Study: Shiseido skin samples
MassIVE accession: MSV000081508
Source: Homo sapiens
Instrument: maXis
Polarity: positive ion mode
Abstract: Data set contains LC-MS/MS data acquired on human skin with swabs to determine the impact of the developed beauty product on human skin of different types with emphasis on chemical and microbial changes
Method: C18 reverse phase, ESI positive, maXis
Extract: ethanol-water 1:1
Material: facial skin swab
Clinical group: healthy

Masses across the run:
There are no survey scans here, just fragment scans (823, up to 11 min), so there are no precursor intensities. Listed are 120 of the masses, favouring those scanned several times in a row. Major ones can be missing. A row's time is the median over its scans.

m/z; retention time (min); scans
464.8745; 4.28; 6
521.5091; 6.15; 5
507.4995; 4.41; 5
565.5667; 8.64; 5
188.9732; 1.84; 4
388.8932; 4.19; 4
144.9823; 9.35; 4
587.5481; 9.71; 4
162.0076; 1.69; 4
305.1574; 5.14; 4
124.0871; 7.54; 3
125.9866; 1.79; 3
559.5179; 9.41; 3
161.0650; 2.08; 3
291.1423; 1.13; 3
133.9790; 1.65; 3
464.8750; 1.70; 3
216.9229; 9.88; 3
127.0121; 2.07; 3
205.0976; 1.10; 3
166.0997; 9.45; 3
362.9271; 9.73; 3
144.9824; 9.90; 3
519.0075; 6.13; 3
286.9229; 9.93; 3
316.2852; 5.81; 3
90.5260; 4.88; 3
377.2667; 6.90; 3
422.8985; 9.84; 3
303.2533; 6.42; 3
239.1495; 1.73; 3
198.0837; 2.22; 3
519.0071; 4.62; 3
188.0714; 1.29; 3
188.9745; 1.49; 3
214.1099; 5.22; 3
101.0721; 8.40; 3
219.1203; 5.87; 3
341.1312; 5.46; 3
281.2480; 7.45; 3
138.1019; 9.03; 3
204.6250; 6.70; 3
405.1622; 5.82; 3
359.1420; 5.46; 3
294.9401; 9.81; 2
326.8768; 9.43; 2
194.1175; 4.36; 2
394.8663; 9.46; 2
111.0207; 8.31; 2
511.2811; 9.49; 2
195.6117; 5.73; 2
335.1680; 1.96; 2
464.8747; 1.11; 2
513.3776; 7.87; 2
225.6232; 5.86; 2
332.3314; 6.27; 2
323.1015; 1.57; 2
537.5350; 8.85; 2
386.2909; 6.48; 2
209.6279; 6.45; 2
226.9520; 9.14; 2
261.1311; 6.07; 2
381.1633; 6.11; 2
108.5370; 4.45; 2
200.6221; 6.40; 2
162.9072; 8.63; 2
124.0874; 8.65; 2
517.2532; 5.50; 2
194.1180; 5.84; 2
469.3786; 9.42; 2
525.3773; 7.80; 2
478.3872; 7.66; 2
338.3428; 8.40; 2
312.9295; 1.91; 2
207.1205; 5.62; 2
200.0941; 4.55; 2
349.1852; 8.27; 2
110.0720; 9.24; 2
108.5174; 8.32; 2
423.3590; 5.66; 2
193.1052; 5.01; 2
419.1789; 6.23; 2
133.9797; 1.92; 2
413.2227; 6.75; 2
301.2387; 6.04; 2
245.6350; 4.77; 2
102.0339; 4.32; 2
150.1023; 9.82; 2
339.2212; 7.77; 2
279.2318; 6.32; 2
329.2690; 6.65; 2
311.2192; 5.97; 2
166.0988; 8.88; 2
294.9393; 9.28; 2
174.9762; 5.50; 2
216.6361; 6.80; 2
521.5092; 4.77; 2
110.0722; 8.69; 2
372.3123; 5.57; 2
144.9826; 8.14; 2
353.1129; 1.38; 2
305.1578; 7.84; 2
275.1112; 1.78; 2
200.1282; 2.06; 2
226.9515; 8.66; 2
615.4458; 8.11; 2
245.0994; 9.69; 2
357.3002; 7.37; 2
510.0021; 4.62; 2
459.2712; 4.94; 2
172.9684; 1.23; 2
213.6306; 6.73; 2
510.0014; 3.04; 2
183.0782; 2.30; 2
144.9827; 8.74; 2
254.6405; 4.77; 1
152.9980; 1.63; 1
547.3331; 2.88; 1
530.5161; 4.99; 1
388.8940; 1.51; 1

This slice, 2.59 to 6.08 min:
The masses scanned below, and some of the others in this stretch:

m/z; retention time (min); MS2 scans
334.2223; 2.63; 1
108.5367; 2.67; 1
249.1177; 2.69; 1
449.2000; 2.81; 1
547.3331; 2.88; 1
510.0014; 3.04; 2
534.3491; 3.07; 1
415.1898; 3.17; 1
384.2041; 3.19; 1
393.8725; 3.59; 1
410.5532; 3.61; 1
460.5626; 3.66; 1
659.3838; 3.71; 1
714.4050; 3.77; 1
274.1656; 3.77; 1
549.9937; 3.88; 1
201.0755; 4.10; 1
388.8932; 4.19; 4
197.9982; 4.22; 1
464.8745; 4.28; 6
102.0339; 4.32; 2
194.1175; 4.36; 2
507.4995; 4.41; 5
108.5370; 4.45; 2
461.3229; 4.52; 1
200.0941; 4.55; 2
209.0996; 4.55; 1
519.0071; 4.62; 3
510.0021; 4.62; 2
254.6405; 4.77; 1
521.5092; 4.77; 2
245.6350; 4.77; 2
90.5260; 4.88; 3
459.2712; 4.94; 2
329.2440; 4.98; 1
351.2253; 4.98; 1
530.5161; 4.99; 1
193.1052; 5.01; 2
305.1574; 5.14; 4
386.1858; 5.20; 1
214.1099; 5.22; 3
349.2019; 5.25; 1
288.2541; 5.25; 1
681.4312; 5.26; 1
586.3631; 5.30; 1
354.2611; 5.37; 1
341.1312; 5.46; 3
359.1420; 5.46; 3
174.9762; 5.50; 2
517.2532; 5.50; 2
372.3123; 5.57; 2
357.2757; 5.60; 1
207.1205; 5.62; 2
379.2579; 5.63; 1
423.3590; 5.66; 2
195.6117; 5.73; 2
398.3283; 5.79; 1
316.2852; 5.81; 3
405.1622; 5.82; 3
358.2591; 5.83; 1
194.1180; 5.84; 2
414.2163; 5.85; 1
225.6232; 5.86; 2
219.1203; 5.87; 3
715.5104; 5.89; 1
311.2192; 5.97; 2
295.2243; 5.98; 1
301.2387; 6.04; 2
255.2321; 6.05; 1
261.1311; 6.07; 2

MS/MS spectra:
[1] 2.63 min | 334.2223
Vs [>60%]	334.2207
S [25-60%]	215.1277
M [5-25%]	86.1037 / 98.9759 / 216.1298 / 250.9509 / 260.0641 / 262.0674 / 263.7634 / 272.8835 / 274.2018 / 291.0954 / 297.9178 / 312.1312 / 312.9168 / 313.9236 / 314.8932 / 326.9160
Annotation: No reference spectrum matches. No formula scored well. Losses from the precursor: C2H4O2 to 274.2018.

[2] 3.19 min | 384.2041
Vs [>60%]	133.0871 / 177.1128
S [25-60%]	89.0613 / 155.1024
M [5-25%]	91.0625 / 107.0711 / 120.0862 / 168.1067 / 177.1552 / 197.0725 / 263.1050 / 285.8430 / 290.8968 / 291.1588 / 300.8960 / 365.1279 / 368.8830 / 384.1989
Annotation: Best ion formula, uncertain: C19H30NO7+. This spectrum alone may not be enough to confirm it. Confidence 0.56.
Annotated peaks: 89.0613 C4H9O2+; 107.0711 C4H11O3+; 133.0871 C6H13O3+; 177.1128 C8H17O4+; 291.1588 C17H23O4+ (C2H7NO3 lost); 384.1989 precursor

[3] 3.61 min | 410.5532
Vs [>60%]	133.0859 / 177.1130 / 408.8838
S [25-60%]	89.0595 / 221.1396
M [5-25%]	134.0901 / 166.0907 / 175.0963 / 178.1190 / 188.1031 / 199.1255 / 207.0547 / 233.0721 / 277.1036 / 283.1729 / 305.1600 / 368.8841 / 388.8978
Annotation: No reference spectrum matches. No formula scored well. By mass alone: 89.0595 C4H9O2+.

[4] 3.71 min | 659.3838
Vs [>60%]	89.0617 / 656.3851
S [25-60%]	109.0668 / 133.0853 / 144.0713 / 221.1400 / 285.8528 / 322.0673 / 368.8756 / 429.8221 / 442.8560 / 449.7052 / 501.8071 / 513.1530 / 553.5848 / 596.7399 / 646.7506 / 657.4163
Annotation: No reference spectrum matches. No formula scored well. By mass alone: 109.0668 C7H9O+, 89.0617 C4H9O2+.

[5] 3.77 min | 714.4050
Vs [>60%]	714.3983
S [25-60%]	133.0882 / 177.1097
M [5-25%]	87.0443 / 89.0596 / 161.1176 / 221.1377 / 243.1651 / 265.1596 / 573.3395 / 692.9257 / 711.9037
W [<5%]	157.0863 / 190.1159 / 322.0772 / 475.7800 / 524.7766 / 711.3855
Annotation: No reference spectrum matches. No formula scored well. By mass alone: 89.0596 C4H9O2+, 87.0443 C4H7O2+.

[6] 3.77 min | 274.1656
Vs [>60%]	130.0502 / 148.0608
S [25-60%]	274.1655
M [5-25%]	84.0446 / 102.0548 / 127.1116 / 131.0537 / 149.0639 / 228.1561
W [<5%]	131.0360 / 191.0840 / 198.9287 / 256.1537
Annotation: Likely Glu-C8:0, CCCCCCCC(=O)NC(CCC(=O)O)C(=O)O (C13H23NO5, [M+H]+). Confidence 0.77. Class: Carboxylic acids and derivatives.
Chance of each structure for C13H23NO5 [M+H]+: Glu-C8:0, CCCCCCCC(=O)NC(CCC(=O)O)C(=O)O, p=77%; something else, p=23%
Annotated peaks: 84.0446 C4H6NO+; 102.0548 C4H8NO2+; 127.1116 C8H15O+ (*C(=O)CCCCCCC); 130.0502 C5H8NO3+; 148.0608 C5H10NO4+ (*NC(CCC(=O)O)C(=O)O); 274.1655 precursor

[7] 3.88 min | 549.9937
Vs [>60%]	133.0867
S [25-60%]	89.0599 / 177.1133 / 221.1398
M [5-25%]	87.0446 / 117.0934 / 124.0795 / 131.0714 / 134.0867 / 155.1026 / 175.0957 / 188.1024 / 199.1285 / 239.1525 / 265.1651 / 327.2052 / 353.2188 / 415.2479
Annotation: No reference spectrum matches. No formula scored well. By mass alone: 89.0599 C4H9O2+, 87.0446 C4H7O2+.

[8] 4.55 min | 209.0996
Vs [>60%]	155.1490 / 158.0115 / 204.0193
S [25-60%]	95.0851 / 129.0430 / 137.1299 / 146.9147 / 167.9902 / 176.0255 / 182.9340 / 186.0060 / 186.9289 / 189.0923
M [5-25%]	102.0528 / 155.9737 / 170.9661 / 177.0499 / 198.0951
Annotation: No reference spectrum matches. No formula scored well. Losses from the precursor: HF to 189.0923.

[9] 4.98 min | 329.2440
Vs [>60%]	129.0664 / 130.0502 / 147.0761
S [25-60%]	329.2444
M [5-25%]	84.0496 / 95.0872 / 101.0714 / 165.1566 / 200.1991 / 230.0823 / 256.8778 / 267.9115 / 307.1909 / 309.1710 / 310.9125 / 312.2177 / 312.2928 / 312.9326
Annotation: Tentatively 5-amino-2-(dodecanoylamino)-5-oxopentanoic acid, CCCCCCCCCCCC(=O)NC(CCC(N)=O)C(=O)O or a related isomer (C17H32N2O4, [M+H]+). Confidence 0.58.
Annotated peaks: 95.0872 C7H11+; 101.0714 C4H9N2O+; 129.0664 C5H9N2O2+; 130.0502 C5H8NO3+; 147.0761 C5H11N2O3+; 200.1991 C12H26NO+; 312.2177 C17H30NO4+ (NH3 lost); 329.2444 precursor

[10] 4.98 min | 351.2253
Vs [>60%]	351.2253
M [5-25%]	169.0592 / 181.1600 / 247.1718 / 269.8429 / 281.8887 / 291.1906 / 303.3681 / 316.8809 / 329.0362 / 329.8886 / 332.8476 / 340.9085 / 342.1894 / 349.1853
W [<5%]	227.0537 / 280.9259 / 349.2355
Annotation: Comes out with scan 9, and together they fit one molecule, C17H32N2O4, as [M+H]+ there and [M+Na]+ here. So this ion is probably C17H32N2NaO4+.

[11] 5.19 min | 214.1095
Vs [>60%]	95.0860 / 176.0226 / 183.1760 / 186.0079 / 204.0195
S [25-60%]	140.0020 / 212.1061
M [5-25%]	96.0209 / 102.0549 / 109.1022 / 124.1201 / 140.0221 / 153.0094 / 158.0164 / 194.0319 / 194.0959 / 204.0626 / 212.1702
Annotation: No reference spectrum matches. No formula scored well. By mass alone: 109.1022 C8H13+, 102.0549 C4H8NO2+.

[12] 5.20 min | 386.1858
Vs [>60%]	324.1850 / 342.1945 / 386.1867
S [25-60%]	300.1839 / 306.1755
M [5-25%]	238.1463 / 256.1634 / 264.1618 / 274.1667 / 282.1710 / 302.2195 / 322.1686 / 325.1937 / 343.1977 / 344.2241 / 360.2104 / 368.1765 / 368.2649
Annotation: Ion C21H25FN3O3+; neutral C21H24FN3O3, RDBE 11; structure open.
Annotated peaks: 264.1618 C15H22NO3+; 325.1937 C20H25N2O2+ (CFNO lost); 342.1945 C20H25FN3O+ (CO2 lost); 368.1765 C21H23FN3O2+ (H2O lost); 386.1867 precursor

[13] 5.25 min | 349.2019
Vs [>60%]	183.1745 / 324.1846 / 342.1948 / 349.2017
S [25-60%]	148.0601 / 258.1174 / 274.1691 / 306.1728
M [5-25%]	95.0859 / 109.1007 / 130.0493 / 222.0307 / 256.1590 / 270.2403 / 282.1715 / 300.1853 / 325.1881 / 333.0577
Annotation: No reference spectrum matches. No formula scored well. Losses from the precursor: C2H5NO2 to 274.1691.

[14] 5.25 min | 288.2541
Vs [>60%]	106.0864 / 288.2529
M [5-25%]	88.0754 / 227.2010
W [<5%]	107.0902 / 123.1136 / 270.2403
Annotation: [M+H]+ of C16H33NO3: Lauryl diethanolamide, CCCCCCCCCCCC(=O)N(CCO)CCO, or an isomer much like it. Confidence 0.98.
Chance of each structure for C16H33NO3 [M+H]+: Lauryl diethanolamide, CCCCCCCCCCCC(=O)N(CCO)CCO, p=16%; something else, p=84%
Annotated peaks: 88.0754 C4H10NO+; 106.0864 C4H12NO2+; 227.2010 C14H27O2+ (C2H7NO lost); 270.2403 C16H32NO2+ (H2O lost); 288.2529 precursor

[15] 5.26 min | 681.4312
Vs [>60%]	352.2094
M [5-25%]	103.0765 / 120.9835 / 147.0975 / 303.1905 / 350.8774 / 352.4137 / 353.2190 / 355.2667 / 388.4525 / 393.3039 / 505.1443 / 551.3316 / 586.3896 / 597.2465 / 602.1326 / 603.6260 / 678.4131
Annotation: C34H62N2NaO10+; most likely C17H31NO5 as [2M+Na]+. No structure assigned. Another ion of the same compound would help confirm this. Confidence 0.72.
Annotated peaks: 103.0765 C5H11O2+; 355.2667 C24H35O2+; 393.3039 C24H41O4+

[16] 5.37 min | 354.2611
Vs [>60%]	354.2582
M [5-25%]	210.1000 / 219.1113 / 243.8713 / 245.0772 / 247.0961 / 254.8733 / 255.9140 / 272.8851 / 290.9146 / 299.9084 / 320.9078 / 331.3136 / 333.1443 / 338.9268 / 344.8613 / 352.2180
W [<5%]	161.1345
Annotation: Composition C18H37NNaO4+; not identified further. Another ion of the same compound would help confirm this.

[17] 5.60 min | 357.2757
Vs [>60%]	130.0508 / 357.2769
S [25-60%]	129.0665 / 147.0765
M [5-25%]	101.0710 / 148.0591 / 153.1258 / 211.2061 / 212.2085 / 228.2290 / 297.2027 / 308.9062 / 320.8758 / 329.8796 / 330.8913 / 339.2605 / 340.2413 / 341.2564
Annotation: Tentatively Gln-C14:0, CCCCCCCCCCCCCC(=O)NC(CCC(N)=O)C(=O)O or a related isomer (C19H36N2O4, [M+H]+). Confidence 0.56.
Annotated peaks: 101.0710 C4H9N2O+; 129.0665 C5H9N2O2+; 130.0508 C5H8NO3+; 147.0765 C5H11N2O3+; 148.0591 C5H10NO4+; 153.1258 C10H17O+; 211.2061 C14H27O+; 357.2769 precursor

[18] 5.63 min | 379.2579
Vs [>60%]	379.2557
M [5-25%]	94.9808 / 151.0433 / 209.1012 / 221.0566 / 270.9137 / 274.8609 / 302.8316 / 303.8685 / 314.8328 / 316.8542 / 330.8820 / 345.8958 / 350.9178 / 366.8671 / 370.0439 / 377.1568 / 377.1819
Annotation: Appears at about the same time as scan 17, and together they fit one molecule, C19H36N2O4, as [M+H]+ there and [M+Na]+ here. The ion is then C19H36N2NaO4+.

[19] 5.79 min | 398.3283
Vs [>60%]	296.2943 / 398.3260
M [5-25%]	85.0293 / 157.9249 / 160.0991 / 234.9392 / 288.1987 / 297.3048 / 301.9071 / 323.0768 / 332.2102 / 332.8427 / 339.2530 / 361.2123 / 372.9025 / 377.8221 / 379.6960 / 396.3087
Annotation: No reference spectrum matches. Candidate ion formulas, none certain: C23H44NO4+, score 0.10. Losses from the precursor: C3H9N to 339.2530. By mass alone: 85.0293 C4H5O2+.

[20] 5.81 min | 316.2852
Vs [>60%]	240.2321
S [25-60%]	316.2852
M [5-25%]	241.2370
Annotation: C18H38NO3+; most likely C18H37NO3 as [M+H]+. No structure assigned. Confidence 0.99.
Annotated peaks: 240.2321 C15H30NO+ (C3H8O2 lost); 316.2852 precursor

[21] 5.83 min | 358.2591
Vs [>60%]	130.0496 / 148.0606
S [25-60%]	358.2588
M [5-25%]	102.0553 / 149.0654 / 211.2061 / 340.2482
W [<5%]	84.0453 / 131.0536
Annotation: C19H35NO5, [M+H]+, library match (level 2). SMILES CCCCCCCCCCCCCC(=O)NC(CCC(=O)O)C(=O)O Chain isomers are possible.
Annotated peaks: 84.0453 C4H6NO+; 102.0553 C4H8NO2+; 130.0496 C5H8NO3+; 148.0606 C5H10NO4+; 211.2061 C14H27O+; 340.2482 C19H34NO4+ (H2O lost); 358.2588 precursor

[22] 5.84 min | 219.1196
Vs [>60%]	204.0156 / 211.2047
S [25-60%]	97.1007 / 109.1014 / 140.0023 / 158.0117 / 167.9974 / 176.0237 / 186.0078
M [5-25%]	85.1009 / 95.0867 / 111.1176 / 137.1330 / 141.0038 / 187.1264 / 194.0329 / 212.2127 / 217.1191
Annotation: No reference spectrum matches. No formula scored well. By mass alone: 97.1007 C7H13+, 95.0867 C7H11+.

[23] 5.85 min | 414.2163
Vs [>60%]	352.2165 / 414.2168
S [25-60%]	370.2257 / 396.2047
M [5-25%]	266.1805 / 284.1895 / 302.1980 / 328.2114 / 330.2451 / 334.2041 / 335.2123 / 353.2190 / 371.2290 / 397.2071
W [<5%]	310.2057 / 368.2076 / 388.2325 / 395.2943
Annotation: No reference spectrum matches. Candidate ion formulas, none certain: C24H29N3NaO2+, score 0.11. Losses from the precursor: H2O to 396.2047, CO2 to 370.2257.

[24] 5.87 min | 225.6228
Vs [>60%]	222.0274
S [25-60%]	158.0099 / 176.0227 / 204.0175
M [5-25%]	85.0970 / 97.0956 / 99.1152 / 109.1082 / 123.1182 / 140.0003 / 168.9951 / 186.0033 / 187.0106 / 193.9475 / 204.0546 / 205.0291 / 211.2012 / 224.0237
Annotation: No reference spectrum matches. No formula scored well.

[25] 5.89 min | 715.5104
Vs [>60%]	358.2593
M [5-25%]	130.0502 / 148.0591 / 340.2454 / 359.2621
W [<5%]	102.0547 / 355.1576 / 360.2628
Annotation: Elutes with scan 21, and together they fit one molecule, C19H35NO5, as [M+H]+ there and [2M+H]+ here. Going by this scan only: Tentatively 2-(tetradecanoylamino)pentanedioic acid, CCCCCCCCCCCCCC(=O)NC(CCC(=O)O)C(=O)O or a related isomer (C19H35NO5, [2M+H]+). Another ion of the same compound would help confirm this. Confidence 0.57.
Annotated peaks: 130.0502 C5H8NO3+; 148.0591 C5H10NO4+; 340.2454 C19H34NO4+; 358.2593 C19H36NO5+

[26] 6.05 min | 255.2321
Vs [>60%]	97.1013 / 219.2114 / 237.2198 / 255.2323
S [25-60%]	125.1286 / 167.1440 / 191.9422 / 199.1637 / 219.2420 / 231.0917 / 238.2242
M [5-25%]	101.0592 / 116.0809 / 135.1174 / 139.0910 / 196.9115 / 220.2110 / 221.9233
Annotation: Composition C16H31O2+; not identified further.

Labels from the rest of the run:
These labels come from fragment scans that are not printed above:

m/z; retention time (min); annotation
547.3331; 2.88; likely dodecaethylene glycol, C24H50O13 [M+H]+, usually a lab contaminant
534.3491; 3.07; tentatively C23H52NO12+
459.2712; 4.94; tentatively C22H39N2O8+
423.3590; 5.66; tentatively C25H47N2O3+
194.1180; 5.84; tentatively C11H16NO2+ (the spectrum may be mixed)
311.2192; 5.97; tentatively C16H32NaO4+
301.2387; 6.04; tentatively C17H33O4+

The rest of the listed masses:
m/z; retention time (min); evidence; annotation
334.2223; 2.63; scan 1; no label
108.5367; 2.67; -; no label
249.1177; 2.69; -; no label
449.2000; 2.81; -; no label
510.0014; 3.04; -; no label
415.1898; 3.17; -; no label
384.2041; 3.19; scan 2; tentatively C19H30NO7+
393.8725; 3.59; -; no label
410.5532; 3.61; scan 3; no label
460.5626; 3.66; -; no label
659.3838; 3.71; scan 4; no label
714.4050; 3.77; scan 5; no label
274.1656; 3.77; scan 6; likely Glu-C8:0, C13H23NO5 [M+H]+
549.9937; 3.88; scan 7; no label
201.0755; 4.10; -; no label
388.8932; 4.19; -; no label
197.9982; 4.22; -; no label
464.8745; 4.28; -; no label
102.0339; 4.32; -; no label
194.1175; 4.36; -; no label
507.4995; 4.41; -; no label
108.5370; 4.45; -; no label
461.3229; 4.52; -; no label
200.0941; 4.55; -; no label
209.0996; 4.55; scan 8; no label
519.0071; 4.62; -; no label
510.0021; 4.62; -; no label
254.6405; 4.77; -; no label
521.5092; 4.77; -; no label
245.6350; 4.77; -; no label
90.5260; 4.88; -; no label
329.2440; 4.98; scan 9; tentatively 5-amino-2-(dodecanoylamino)-5-oxopentanoic acid or an isomer, C17H32N2O4 [M+H]+
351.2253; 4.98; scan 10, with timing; probably [M+Na]+ of the molecule that gives 329.2440 (C17H32N2O4)
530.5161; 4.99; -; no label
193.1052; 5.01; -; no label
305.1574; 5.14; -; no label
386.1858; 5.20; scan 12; C21H25FN3O3+
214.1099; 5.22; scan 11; no label
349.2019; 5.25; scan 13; no label
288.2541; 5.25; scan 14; Lauryl diethanolamide or an isomer, C16H33NO3 [M+H]+, usually a lab contaminant
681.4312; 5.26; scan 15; probably C17H31NO5 [2M+Na]+
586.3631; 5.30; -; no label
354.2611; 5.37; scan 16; probably C18H37NNaO4+
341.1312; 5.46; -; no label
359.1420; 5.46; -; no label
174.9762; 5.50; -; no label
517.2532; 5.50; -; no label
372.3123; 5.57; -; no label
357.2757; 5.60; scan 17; tentatively Gln-C14:0 or an isomer, C19H36N2O4 [M+H]+
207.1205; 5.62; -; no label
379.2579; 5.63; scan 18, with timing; probably [M+Na]+ of the molecule that gives 357.2757 (tentatively Gln-C14:0 or an isomer)
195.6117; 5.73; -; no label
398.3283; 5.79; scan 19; no label
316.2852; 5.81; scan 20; probably C18H37NO3 [M+H]+
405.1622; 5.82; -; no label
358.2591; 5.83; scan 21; putatively CCCCCCCCCCCCCC(=O)NC(CCC(=O)O)C(=O)O or an isomer, C19H35NO5 [M+H]+
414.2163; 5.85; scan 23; no label
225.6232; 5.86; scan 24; no label
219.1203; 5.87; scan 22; no label
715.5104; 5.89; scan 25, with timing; tentatively 2-(tetradecanoylamino)pentanedioic acid or an isomer, C19H35NO5 [2M+H]+, though it may just be [2M+H]+ of the molecule that gives 358.2591 (putatively CCCCCCCCCCCCCC(=O)NC(CCC(=O)O)C(=O)O or an isomer)
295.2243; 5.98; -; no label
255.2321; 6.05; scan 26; probably C16H31O2+
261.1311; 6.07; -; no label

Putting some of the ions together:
- At 4.98 min, 2 masses probably come from one molecule, tentatively 5-amino-2-(dodecanoylamino)-5-oxopentanoic acid or an isomer (C17H32N2O4): 329.2440 [M+H]+ and 351.2253 [M+Na]+.
- At 5.60 min, 2 masses probably come from one molecule, tentatively Gln-C14:0 or an isomer (C19H36N2O4): 357.2757 [M+H]+ and 379.2579 [M+Na]+.